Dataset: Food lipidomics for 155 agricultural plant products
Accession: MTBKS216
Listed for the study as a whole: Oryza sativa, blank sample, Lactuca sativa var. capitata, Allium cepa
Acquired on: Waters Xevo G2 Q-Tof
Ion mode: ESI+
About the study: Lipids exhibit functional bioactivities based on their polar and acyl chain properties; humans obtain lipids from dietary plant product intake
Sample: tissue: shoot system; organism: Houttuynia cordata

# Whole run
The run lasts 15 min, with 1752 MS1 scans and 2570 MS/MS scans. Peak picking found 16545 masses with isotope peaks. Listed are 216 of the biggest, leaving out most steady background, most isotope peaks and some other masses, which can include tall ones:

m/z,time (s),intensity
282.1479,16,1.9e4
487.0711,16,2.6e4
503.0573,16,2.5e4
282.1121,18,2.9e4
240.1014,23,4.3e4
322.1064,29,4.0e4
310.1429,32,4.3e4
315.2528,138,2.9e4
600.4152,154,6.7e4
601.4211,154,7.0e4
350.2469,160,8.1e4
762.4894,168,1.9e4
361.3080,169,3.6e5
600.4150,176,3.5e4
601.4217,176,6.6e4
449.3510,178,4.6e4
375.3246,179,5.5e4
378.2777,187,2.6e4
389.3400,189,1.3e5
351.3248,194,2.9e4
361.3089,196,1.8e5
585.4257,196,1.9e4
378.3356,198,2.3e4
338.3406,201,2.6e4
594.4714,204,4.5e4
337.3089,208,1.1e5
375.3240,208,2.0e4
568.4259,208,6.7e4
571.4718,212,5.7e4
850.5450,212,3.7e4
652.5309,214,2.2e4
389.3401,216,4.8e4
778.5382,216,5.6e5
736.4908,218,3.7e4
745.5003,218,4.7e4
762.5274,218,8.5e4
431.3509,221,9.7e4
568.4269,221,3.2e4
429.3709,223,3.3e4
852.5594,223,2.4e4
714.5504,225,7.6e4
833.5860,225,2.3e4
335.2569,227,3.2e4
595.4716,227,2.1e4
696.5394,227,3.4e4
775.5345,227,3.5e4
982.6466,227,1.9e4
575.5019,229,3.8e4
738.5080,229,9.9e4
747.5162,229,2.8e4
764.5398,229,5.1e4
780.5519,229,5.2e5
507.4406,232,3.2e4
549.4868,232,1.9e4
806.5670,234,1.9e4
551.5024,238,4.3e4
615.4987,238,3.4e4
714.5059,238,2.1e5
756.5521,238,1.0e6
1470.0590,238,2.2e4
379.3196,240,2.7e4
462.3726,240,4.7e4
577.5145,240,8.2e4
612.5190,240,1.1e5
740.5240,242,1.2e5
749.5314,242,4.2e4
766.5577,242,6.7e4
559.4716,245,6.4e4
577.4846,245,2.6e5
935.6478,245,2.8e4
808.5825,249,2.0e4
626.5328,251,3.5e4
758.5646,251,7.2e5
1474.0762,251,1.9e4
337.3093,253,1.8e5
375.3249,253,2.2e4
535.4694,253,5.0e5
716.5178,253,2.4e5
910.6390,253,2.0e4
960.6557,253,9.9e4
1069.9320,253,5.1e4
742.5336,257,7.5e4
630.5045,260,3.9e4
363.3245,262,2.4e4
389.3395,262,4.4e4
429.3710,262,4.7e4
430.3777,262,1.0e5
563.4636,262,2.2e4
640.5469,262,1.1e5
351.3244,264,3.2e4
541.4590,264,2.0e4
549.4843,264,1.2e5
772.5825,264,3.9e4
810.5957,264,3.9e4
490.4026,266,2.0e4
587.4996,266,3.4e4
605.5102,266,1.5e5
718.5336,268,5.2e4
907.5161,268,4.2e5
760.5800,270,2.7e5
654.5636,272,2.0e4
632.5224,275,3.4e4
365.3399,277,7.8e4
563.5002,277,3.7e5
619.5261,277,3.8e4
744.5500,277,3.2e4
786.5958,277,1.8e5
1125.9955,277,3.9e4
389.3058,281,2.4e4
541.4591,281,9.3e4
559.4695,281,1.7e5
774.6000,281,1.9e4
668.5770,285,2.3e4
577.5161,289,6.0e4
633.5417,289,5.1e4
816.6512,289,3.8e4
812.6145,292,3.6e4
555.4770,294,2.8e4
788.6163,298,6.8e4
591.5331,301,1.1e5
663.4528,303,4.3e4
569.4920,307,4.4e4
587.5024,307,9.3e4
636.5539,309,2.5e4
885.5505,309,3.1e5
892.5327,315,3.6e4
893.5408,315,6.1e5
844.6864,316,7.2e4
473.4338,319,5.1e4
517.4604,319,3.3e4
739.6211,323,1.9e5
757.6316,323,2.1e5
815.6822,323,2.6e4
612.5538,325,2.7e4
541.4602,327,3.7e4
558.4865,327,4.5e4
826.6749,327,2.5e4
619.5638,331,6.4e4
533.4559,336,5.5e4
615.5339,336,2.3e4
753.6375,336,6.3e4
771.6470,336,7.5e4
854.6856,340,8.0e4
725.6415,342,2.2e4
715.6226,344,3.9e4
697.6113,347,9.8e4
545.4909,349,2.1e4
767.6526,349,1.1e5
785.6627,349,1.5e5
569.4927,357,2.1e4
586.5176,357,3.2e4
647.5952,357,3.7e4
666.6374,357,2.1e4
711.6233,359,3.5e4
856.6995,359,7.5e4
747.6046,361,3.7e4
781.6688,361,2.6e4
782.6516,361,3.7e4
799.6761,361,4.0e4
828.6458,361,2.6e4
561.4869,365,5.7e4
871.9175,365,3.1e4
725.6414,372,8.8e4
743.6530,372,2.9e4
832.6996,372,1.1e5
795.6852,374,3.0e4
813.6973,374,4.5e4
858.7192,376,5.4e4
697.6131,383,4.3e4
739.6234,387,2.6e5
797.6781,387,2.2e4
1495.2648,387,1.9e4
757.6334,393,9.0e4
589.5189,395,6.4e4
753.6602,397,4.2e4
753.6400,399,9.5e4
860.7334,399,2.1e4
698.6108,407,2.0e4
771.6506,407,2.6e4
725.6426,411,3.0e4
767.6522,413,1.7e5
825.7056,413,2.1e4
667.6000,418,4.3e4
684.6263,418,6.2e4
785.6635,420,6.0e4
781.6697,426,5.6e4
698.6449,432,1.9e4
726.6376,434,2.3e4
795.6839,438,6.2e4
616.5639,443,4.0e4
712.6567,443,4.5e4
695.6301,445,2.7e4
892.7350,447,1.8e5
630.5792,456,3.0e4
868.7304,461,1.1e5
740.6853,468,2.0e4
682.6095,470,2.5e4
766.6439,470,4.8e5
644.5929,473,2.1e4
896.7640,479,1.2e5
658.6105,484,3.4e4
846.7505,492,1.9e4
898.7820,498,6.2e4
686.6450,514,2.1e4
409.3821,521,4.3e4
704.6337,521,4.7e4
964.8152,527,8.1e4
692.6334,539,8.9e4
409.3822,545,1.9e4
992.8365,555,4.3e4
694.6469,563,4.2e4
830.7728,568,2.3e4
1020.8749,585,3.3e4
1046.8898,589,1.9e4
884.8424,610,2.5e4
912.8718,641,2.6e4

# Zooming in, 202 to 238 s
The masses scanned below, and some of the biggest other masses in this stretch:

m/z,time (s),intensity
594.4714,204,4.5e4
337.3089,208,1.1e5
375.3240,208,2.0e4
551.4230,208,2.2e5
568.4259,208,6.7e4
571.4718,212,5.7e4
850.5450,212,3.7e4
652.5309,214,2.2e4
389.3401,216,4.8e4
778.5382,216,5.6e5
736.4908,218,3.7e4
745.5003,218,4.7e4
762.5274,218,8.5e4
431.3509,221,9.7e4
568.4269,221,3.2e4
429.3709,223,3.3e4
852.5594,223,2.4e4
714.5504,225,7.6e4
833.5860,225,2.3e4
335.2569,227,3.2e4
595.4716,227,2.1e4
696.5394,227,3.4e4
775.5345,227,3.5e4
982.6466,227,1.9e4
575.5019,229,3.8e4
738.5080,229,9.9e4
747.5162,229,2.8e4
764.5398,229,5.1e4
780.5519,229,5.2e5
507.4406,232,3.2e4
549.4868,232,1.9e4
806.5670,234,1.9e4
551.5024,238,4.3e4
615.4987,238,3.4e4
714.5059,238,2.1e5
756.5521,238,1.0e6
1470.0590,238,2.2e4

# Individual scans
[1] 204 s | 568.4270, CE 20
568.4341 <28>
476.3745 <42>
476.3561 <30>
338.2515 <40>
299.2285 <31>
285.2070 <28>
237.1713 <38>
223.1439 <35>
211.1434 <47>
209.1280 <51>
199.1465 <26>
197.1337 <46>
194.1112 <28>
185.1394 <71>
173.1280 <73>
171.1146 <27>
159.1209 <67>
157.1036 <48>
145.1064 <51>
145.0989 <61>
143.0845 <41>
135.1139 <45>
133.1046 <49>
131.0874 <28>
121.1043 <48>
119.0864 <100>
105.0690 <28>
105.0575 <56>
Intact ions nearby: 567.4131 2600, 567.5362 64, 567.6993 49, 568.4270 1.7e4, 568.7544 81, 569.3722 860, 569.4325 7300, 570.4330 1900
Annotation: Tentative composition C40H55O2+. The selected precursor is its M+1 isotope peak.

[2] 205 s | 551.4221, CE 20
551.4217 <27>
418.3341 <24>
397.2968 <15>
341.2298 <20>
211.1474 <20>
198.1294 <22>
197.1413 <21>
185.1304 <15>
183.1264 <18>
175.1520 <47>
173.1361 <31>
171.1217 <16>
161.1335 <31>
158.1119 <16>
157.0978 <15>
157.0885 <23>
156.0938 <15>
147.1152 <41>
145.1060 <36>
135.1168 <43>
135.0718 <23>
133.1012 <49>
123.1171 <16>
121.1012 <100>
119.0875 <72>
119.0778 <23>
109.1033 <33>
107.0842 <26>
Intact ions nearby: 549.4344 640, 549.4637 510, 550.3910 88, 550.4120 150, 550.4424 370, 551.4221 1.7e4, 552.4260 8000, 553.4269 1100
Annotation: Tentative composition C40H55O+. Some main peaks are unassigned, so the spectrum may be mixed.

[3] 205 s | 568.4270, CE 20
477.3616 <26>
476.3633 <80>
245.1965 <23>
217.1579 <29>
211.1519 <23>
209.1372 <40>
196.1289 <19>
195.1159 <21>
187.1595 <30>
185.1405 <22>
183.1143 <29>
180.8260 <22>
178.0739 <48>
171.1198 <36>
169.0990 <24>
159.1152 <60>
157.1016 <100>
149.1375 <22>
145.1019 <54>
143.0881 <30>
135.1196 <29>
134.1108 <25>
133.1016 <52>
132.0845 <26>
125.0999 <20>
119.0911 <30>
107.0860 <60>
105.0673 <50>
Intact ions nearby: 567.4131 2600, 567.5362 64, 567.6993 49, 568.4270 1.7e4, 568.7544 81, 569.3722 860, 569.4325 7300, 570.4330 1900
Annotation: Tentative composition C40H55O2+. The selected precursor is its M+1 isotope peak.

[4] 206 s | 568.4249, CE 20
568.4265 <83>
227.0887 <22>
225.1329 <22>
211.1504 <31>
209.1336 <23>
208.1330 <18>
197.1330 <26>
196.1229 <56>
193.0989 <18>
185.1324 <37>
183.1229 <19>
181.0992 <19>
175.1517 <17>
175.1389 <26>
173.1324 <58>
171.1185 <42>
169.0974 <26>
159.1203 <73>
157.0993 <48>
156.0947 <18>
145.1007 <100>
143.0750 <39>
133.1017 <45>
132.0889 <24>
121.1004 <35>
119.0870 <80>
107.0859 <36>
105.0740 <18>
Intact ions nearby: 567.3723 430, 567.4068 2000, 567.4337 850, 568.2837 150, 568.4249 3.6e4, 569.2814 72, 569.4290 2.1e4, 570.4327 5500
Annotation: Tentative composition C40H55O2+. The selected precursor is its M+1 isotope peak. Estimated probability 0.87.

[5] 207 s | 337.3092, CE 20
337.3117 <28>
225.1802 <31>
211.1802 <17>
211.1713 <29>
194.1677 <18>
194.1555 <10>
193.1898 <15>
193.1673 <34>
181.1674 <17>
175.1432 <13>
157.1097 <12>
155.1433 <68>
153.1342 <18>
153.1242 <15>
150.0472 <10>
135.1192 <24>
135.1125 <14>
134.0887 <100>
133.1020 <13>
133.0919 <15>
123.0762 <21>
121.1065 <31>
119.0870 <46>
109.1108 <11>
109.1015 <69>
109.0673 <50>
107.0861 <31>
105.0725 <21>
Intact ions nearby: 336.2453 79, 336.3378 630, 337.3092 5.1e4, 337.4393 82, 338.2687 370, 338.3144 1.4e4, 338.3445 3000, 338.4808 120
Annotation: Fragments with one fitting formula: 107.0861 C8H11+. No confident formula. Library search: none.

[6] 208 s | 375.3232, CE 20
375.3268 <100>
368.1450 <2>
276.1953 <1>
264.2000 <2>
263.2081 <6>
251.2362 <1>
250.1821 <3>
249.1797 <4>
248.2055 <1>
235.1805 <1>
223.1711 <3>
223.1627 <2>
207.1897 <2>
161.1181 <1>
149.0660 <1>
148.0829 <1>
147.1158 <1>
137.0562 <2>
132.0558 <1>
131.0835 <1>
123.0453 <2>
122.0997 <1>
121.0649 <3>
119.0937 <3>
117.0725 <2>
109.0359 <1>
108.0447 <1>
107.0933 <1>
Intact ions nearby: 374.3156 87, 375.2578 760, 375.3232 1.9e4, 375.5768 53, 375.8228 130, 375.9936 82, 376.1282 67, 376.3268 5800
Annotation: Formula candidates: C20H43N2O4+, score 0.09. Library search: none.

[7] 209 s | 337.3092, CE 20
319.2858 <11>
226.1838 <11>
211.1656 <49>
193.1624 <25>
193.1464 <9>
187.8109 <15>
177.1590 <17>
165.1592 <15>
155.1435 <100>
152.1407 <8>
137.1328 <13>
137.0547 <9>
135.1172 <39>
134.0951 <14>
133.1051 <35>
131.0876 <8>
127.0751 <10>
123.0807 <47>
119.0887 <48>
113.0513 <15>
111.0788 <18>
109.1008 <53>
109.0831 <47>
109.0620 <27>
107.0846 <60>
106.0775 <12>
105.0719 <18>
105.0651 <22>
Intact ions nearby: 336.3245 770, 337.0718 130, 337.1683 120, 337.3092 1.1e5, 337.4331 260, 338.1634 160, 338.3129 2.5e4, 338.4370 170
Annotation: Tentative composition C22H41O2+. Some main peaks are unassigned, so the spectrum may be mixed.

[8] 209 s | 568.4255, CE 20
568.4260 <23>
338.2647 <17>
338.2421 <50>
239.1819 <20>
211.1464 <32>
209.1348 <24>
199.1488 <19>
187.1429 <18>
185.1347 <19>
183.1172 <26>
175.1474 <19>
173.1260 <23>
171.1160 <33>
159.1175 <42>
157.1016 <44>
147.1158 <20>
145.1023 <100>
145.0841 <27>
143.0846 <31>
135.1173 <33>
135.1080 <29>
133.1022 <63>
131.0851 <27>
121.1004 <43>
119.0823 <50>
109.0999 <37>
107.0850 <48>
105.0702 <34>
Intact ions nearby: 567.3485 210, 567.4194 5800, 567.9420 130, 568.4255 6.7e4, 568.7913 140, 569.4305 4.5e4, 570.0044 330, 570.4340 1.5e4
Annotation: Fragments with one fitting formula: 135.1173 C10H15+. No confident formula. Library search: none.

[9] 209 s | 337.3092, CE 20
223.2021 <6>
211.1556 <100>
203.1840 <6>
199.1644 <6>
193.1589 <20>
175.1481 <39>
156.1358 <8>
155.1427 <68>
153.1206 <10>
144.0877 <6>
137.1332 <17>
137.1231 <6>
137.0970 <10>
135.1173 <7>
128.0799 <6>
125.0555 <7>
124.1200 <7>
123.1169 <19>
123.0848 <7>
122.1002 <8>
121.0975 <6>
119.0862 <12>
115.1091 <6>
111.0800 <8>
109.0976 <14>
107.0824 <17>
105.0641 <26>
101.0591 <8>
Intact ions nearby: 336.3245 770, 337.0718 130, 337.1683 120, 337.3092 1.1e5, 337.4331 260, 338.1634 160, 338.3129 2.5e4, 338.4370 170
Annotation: Tentative composition C22H41O2+. Estimated probability 0.66.
Fragment ions: 193.1589 = C13H21O+; 175.1481 = C13H19+; 155.1427 = C10H19O+; 137.1332 = C10H17+; 137.0970 = C9H13O+; 135.1173 = C10H15+; 123.1169 = C9H15+; 119.0862 = C9H11+; 111.0800 = C7H11O+; 101.0591 = C5H9O2+

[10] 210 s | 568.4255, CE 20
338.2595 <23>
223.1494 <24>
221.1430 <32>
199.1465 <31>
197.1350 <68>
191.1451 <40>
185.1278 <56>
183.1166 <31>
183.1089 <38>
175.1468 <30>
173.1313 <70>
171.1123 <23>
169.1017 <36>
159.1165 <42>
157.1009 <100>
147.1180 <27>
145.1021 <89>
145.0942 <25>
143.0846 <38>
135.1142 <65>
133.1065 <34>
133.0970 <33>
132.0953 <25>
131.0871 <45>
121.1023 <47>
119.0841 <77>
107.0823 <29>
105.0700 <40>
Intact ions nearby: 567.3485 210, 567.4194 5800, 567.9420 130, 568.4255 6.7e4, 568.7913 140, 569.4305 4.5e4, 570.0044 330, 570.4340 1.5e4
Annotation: Fragments with one fitting formula: 121.1023 C9H13+. No confident formula. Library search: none.

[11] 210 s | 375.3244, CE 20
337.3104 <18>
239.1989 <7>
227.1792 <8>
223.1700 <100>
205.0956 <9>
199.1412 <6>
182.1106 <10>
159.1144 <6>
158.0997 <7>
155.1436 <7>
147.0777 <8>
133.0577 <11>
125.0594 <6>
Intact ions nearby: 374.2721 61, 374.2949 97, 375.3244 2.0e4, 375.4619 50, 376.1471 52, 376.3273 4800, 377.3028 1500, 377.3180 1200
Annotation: Formula candidates: C25H43O2+, score 0.78. If C25H43O2+: fragment formulas: 337.3104 C22H41O2+, 239.1989 C15H27O2+, 223.1700 C14H23O2+, 155.1436 C10H19O+, 125.0594 C7H9O2+. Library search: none.

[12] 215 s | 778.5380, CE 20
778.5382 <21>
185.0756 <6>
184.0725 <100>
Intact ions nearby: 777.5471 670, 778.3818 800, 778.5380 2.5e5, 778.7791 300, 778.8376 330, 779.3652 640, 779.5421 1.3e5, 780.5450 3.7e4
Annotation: Ion C44H77NO8P+, likely [M+H]+ of C44H76NO8P; structure open. Estimated probability 0.96. Likely class: Glycerophospholipids.
Fragment ions: 778.5382 = precursor; 184.0725 = C5H15NO4P+

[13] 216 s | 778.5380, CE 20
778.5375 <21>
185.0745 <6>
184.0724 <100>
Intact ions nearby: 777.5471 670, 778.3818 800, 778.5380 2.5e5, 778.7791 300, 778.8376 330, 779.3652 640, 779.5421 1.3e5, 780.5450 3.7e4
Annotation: Ion C44H77NO8P+, likely [M+H]+ of C44H76NO8P; structure open. Estimated probability 0.96. Likely class: Glycerophospholipids.
Fragment ions: 778.5375 = precursor; 184.0724 = C5H15NO4P+

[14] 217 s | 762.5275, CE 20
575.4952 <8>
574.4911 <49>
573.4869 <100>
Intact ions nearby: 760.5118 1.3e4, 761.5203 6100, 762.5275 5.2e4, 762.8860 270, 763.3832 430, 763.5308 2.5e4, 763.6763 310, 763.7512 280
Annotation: Ion formula C40H77NO10P+; adduct and structure open. Estimated probability 0.98. Likely class: Glycerophospholipids.
Fragment ions: 573.4869 = C37H65O4+

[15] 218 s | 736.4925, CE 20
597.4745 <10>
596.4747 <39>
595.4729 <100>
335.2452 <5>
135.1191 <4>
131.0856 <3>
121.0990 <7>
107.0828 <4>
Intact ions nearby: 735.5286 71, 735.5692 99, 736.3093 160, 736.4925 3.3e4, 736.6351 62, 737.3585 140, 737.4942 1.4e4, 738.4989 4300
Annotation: Level 3: PE 36:6 | C41H70NO8P | [M+H]+.
Fragment ions: 595.4729 = C39H63O4+

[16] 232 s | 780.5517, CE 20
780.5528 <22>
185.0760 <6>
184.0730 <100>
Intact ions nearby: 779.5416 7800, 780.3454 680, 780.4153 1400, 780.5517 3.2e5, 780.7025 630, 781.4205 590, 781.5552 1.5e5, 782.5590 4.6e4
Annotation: Ion C44H79NO8P+, likely [M+H]+ of C44H78NO8P; structure open. Estimated probability 0.89. Likely class: Glycerophospholipids. This scan alone may not settle the call.
Fragment ions: 780.5528 = precursor; 184.0730 = C5H15NO4P+

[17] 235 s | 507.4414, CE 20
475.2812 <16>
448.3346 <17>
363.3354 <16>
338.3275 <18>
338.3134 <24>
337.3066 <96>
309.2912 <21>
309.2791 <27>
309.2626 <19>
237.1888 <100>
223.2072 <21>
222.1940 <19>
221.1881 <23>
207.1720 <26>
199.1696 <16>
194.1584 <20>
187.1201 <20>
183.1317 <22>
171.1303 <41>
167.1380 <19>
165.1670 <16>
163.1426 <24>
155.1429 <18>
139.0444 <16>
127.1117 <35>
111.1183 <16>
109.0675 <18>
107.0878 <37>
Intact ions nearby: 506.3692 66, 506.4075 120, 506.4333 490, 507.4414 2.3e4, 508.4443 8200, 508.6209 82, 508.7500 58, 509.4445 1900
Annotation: Fragments with one fitting formula: 163.1426 C7H19N2O2+, 111.1183 C8H15+. No confident formula. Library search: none.

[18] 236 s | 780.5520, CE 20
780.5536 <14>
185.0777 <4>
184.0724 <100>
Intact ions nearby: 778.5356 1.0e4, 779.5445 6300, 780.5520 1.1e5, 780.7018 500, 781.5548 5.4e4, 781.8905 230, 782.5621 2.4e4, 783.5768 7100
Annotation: Ion C44H79NO8P+, likely [M+H]+ of C44H78NO8P; structure open. Estimated probability 0.90. Likely class: Glycerophospholipids. This scan alone may not settle the call.
Fragment ions: 780.5536 = precursor; 184.0724 = C5H15NO4P+

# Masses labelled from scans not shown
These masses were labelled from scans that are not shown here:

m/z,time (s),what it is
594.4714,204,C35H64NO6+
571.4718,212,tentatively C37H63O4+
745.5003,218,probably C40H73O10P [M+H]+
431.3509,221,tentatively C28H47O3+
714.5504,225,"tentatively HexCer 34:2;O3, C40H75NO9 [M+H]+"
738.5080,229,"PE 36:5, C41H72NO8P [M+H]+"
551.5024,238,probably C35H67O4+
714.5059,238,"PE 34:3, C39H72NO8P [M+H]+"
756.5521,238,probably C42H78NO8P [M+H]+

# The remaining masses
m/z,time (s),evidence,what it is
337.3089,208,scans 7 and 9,tentatively C22H41O2+ (the spectrum may be mixed)
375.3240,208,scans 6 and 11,unassigned
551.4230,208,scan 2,tentatively C40H55O+ (the spectrum may be mixed)
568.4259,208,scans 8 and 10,unassigned
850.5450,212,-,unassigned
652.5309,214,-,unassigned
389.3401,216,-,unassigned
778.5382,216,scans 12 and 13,probably C44H76NO8P [M+H]+
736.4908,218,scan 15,"PE 36:6, C41H70NO8P [M+H]+"
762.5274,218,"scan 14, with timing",probably [M+NH4]+ of the molecule that gives 745.5003 (C40H73O10P)
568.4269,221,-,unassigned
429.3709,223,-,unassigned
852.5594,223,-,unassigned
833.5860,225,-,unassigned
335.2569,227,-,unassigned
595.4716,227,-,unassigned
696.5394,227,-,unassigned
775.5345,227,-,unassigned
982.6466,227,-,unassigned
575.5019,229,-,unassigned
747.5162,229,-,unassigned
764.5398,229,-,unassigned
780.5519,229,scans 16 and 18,probably C44H78NO8P [M+H]+
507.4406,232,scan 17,unassigned
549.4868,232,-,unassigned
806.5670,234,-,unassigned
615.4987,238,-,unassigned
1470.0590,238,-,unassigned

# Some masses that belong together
- At 218 s, 2 masses probably come from one molecule, C40H73O10P: 745.5003 [M+H]+ and 762.5274 [M+NH4]+.